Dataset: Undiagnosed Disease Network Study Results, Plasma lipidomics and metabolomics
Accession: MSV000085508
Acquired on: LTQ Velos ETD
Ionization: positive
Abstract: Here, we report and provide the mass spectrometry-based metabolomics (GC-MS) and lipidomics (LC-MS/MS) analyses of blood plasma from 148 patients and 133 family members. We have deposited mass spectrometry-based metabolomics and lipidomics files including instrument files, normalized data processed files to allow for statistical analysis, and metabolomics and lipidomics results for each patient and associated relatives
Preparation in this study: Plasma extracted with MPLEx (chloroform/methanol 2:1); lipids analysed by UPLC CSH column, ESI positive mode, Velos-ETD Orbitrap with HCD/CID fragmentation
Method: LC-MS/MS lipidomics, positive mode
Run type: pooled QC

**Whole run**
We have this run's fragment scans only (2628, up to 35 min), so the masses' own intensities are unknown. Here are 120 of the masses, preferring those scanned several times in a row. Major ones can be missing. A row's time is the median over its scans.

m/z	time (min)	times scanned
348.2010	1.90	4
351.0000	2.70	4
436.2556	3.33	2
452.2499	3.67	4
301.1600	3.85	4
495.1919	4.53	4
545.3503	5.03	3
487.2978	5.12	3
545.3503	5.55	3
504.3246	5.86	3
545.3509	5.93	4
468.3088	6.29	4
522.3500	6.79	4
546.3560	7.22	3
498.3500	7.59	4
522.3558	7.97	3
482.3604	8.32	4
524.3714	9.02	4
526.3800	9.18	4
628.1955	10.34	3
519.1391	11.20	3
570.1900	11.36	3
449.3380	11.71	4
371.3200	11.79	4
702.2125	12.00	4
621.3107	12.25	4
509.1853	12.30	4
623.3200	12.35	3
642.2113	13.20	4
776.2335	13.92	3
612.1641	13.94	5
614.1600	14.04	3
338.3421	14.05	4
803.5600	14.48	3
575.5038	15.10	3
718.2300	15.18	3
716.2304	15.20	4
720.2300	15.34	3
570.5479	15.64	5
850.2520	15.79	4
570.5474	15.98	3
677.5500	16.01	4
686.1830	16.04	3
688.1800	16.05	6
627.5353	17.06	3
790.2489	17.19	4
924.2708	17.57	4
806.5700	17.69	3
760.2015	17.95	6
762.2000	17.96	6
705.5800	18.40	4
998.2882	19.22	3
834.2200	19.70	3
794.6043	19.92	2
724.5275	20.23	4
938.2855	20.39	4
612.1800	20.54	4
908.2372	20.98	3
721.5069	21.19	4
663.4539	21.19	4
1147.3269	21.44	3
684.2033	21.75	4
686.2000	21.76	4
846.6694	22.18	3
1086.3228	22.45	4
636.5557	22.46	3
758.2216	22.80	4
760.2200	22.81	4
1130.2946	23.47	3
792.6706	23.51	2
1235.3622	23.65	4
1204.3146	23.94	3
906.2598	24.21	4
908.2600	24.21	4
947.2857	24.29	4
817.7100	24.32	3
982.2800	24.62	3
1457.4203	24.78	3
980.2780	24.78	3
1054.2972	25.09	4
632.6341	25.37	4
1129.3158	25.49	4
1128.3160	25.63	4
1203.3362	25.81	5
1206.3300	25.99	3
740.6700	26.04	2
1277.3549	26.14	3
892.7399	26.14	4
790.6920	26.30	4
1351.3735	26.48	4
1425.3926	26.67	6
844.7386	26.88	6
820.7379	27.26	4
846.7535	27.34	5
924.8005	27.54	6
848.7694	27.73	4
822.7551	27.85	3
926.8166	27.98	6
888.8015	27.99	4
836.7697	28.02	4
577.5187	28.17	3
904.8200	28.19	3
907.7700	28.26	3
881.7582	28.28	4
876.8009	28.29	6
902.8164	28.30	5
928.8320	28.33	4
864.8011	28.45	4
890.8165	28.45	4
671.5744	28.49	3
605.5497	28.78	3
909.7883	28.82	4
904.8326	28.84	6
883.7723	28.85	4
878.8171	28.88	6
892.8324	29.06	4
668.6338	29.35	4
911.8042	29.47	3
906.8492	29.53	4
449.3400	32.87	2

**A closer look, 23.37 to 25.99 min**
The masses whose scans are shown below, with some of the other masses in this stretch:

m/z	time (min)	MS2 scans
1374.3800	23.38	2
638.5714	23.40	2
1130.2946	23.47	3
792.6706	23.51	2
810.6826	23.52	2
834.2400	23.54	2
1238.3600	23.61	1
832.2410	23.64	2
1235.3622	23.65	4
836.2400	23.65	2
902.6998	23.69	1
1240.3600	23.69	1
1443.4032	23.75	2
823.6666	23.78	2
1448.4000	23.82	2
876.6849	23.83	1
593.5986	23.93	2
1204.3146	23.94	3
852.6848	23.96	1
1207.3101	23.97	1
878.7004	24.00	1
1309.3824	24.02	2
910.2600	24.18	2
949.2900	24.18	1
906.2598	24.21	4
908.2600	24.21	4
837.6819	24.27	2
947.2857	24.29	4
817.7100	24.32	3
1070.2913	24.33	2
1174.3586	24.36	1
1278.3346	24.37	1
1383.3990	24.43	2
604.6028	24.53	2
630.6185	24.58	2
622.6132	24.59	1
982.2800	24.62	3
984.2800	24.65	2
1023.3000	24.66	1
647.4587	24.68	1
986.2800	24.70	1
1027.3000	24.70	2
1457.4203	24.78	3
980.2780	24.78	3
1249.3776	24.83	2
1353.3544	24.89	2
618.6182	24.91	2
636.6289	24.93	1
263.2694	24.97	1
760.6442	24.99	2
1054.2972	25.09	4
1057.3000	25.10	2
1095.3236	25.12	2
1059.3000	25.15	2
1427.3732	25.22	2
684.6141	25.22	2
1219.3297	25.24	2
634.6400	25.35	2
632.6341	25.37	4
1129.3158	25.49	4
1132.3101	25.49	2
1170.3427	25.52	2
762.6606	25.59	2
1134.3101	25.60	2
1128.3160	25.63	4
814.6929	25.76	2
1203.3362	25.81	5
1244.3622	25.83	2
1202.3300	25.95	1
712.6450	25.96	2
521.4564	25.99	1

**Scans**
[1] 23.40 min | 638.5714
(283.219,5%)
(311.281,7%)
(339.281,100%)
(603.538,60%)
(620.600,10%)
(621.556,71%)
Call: Tentative composition C39H76NO5+. A better scan would help confirm this. Much of the strong signal is not assigned to this ion.

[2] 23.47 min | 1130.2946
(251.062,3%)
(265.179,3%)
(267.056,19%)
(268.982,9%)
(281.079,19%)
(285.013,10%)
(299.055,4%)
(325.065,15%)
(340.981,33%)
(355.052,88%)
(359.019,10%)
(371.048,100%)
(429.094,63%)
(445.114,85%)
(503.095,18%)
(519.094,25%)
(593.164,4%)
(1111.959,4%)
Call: Likely siloxane background ion. A better scan would help confirm this.

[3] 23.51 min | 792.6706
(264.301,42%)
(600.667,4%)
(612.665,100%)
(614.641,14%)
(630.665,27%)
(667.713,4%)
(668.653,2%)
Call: Ion formula C48H90NO7+; adduct and structure open. A better scan would help confirm this.

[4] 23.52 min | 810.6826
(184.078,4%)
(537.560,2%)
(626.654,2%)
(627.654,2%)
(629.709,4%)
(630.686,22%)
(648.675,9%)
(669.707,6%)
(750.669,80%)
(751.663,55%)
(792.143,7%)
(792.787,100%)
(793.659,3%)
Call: Tentative composition C48H92NO8+. A better scan would help confirm this.

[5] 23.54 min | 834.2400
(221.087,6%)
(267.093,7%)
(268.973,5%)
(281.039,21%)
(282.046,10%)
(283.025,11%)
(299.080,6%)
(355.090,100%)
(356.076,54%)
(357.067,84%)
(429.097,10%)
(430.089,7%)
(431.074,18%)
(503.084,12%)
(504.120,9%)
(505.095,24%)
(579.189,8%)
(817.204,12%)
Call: Likely siloxane background ion. A better scan would help confirm this.

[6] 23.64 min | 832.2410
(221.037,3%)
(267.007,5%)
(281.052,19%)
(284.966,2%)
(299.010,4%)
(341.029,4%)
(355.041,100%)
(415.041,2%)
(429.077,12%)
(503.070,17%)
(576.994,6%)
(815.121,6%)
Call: Likely siloxane background ion. A better scan would help confirm this.

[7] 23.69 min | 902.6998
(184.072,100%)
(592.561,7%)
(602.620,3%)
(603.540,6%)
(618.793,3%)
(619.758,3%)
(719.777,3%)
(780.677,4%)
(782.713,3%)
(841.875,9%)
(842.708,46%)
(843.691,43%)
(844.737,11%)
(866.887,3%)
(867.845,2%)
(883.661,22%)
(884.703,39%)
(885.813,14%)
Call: Tentative composition C54H97NO7P+.

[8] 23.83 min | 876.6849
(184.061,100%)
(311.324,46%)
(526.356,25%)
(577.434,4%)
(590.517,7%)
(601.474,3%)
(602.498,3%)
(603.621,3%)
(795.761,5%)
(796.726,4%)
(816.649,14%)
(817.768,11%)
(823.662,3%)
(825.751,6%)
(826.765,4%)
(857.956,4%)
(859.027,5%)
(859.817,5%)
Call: Likely the lipid PC O-44:6 (C52H94NO7P, [M+H]+). A better scan would help confirm this.

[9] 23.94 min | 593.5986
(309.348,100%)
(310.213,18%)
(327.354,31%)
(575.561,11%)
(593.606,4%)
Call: Ion formula C38H77N2O2+; adduct and structure open. A better scan would help confirm this. Much of the strong signal is not assigned to this ion.

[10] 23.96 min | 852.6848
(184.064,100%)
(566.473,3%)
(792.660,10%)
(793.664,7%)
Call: Tentatively the lipid PC 42:2 (C50H96NO8P, [M+H-H2O]+). A better scan would help confirm this.

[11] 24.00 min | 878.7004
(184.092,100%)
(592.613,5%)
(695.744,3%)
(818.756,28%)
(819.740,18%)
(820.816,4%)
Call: Tentative composition C52H97NO7P+. A better scan would help confirm this. Much of the strong signal is not assigned to this ion.

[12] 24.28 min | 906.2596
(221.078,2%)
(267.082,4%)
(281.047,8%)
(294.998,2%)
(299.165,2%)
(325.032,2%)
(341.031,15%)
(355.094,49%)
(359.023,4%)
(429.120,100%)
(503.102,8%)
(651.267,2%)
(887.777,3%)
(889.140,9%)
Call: Likely siloxane background ion. A better scan would help confirm this.

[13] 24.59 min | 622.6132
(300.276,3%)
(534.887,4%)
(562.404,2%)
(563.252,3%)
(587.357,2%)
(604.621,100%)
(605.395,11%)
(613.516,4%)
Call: Ion formula C40H80NO3+; adduct and structure open. A better scan would help confirm this. Much of the strong signal is not assigned to this ion.

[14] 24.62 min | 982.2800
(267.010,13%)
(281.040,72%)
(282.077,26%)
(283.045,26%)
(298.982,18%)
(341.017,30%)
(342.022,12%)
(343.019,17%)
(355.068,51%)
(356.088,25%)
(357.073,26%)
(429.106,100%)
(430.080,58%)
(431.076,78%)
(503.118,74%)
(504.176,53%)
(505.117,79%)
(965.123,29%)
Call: Tentative composition C43H52NO25+. A better scan would help confirm this.

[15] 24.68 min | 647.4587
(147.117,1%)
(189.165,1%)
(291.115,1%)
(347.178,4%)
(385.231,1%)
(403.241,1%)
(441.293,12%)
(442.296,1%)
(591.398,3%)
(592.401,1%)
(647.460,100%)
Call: [M+H]+ of C42H63O3P; best candidate, uncertain: Irgafos 168, CC(C)(C)c1ccc(OP(Oc2ccc(C(C)(C)C)cc2C(C)(C)C)Oc2ccc(C(C)(C)C)cc2C(C)(C)C)c(C(C)(C)C)c1. Class: Benzene and substituted derivatives.
Candidates for C42H63O3P [M+H]+, with the chance of each:
- Irgafos 168, CC(C)(C)c1ccc(OP(Oc2ccc(C(C)(C)C)cc2C(C)(C)C)Oc2ccc(C(C)(C)C)cc2C(C)(C)C)c(C(C)(C)C)c1 (61%)
- tris(3,5-ditert-butylphenyl) phosphite, CC(C)(C)c1cc(OP(Oc2cc(C(C)(C)C)cc(C(C)(C)C)c2)Oc2cc(C(C)(C)C)cc(C(C)(C)C)c2)cc(C(C)(C)C)c1 (7%)
- other (32%)

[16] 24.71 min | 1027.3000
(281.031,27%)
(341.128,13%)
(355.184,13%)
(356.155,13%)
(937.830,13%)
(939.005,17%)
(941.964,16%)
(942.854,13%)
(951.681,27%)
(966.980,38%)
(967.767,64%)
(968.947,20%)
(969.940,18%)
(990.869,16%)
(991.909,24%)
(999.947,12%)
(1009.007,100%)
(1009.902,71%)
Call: Likely siloxane background ion. A better scan would help confirm this.

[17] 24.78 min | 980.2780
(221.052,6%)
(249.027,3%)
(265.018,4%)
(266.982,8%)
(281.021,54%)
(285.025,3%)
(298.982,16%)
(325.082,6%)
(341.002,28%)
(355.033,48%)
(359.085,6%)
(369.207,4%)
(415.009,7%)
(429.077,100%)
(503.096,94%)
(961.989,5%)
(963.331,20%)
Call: Likely siloxane background ion. A better scan would help confirm this.

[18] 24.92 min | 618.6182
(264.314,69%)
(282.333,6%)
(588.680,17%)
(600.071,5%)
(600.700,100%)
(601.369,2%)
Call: Ion formula C41H80NO2+; adduct and structure open. A better scan would help confirm this. Much of the strong signal is not assigned to this ion.

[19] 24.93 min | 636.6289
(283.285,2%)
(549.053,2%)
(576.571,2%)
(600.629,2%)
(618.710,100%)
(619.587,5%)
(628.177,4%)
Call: Tentative composition C41H82NO3+. A better scan would help confirm this. Much of the strong signal is not assigned to this ion.

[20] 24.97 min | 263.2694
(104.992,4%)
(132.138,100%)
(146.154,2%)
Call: Tentative composition C14H35N2O2+.

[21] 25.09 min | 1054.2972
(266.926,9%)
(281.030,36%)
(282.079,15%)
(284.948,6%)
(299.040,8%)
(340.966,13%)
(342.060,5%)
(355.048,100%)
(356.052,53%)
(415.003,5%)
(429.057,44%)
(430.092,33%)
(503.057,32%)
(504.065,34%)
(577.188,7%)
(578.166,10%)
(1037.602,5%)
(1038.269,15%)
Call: Likely siloxane background ion. A better scan would help confirm this.

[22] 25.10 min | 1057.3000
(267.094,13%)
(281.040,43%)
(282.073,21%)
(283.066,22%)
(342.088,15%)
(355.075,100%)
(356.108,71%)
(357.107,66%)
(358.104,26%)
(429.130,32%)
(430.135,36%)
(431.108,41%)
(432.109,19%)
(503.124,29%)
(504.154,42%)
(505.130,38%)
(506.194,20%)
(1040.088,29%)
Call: Likely siloxane background ion. A better scan would help confirm this.

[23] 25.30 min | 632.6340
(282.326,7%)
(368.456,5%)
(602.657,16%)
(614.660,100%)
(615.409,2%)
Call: Likely inorganic or metal-containing ion.

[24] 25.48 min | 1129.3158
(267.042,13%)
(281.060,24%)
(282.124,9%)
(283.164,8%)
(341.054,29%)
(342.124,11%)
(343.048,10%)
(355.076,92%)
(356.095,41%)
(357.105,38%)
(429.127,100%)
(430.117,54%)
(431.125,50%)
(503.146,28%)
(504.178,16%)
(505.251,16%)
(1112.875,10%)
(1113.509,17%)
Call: Likely siloxane background ion. A better scan would help confirm this.

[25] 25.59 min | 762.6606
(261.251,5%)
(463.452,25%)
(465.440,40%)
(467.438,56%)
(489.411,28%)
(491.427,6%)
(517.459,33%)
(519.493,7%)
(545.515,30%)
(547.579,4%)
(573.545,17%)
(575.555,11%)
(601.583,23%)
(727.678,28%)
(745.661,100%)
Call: Ion formula C47H88NO6+; adduct and structure open. A better scan would help confirm this.

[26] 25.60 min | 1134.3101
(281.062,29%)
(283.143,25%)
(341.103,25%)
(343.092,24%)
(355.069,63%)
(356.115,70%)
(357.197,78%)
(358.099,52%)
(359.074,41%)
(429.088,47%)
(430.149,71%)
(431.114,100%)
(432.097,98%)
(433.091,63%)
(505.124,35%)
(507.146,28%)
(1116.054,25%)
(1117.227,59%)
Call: Likely siloxane background ion. A better scan would help confirm this.

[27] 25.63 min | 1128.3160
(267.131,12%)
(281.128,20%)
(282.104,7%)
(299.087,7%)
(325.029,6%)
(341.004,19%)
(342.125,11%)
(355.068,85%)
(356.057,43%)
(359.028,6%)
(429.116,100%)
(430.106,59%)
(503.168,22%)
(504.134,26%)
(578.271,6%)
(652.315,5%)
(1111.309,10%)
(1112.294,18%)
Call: Likely siloxane background ion. A better scan would help confirm this.

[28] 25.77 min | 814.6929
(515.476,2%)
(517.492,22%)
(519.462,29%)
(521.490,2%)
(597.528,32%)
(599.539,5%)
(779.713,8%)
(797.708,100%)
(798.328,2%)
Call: Tentative composition C51H92NO6+. A better scan would help confirm this. Much of the strong signal is not assigned to this ion.

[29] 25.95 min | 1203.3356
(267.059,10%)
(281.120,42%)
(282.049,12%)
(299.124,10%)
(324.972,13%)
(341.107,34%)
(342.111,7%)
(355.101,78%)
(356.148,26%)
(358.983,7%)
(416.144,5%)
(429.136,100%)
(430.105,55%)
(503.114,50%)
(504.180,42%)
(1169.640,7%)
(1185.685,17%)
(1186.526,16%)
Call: Likely siloxane background ion. A better scan would help confirm this.

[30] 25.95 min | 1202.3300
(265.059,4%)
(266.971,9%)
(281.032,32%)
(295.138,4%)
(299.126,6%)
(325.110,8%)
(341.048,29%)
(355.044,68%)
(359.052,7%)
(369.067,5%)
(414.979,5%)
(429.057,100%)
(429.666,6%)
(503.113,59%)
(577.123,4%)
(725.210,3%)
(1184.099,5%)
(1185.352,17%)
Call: Likely siloxane background ion. A better scan would help confirm this.

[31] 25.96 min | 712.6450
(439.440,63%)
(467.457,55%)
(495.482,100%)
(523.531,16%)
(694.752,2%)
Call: Ion formula C43H86NO6+; adduct and structure open. A better scan would help confirm this.

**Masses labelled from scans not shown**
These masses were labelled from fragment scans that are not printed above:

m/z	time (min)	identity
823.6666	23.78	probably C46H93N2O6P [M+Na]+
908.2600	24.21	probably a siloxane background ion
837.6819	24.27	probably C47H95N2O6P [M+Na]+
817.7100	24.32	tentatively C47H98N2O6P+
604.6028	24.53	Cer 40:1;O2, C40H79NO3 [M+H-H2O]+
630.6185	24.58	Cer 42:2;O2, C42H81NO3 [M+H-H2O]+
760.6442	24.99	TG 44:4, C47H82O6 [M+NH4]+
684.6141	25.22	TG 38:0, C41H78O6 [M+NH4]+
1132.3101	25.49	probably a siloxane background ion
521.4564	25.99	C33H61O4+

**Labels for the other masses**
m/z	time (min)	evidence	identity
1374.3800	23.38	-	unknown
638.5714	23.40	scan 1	tentatively C39H76NO5+ (the spectrum may be mixed)
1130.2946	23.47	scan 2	probably a siloxane background ion
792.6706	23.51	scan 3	probably C48H90NO7+
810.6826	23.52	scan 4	tentatively C48H92NO8+
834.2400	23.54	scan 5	probably a siloxane background ion
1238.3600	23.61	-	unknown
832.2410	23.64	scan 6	probably a siloxane background ion
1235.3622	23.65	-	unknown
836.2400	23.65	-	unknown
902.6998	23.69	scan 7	tentatively C54H97NO7P+
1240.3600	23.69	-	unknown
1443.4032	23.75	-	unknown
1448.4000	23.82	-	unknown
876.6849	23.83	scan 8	likely PC O-44:6, C52H94NO7P [M+H]+
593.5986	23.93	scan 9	probably C38H77N2O2+ (the spectrum may be mixed)
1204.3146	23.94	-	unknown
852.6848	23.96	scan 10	tentatively PC 42:2, C50H96NO8P [M+H-H2O]+
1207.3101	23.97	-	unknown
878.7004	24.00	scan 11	tentatively C52H97NO7P+ (the spectrum may be mixed)
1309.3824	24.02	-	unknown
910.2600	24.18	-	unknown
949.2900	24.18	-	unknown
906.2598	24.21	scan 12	probably a siloxane background ion
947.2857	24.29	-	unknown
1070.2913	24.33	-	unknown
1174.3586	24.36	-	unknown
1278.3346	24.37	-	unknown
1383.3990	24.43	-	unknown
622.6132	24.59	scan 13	probably C40H80NO3+ (the spectrum may be mixed)
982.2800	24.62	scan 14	tentatively C43H52NO25+
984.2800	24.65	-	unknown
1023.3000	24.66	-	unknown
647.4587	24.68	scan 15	tentatively Irgafos 168, C42H63O3P [M+H]+, usually a lab contaminant
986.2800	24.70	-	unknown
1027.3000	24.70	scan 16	probably a siloxane background ion
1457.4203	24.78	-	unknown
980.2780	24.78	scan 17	probably a siloxane background ion
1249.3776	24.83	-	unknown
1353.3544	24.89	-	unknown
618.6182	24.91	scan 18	probably C41H80NO2+ (the spectrum may be mixed)
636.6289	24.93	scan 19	tentatively C41H82NO3+ (the spectrum may be mixed)
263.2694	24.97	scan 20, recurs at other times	tentatively C14H35N2O2+ (perhaps background, or a peak's tail)
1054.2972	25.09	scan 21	probably a siloxane background ion
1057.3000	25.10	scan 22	probably a siloxane background ion
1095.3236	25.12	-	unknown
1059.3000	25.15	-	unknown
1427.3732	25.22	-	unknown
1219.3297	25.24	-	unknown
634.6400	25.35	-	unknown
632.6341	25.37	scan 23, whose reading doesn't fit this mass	unknown
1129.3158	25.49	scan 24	probably a siloxane background ion
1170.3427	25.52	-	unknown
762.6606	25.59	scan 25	probably C47H88NO6+
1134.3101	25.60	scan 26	probably a siloxane background ion
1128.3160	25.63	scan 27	probably a siloxane background ion
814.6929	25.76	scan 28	tentatively C51H92NO6+ (the spectrum may be mixed)
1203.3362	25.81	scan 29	probably a siloxane background ion
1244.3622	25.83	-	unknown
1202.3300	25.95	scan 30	probably a siloxane background ion
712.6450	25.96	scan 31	probably C43H86NO6+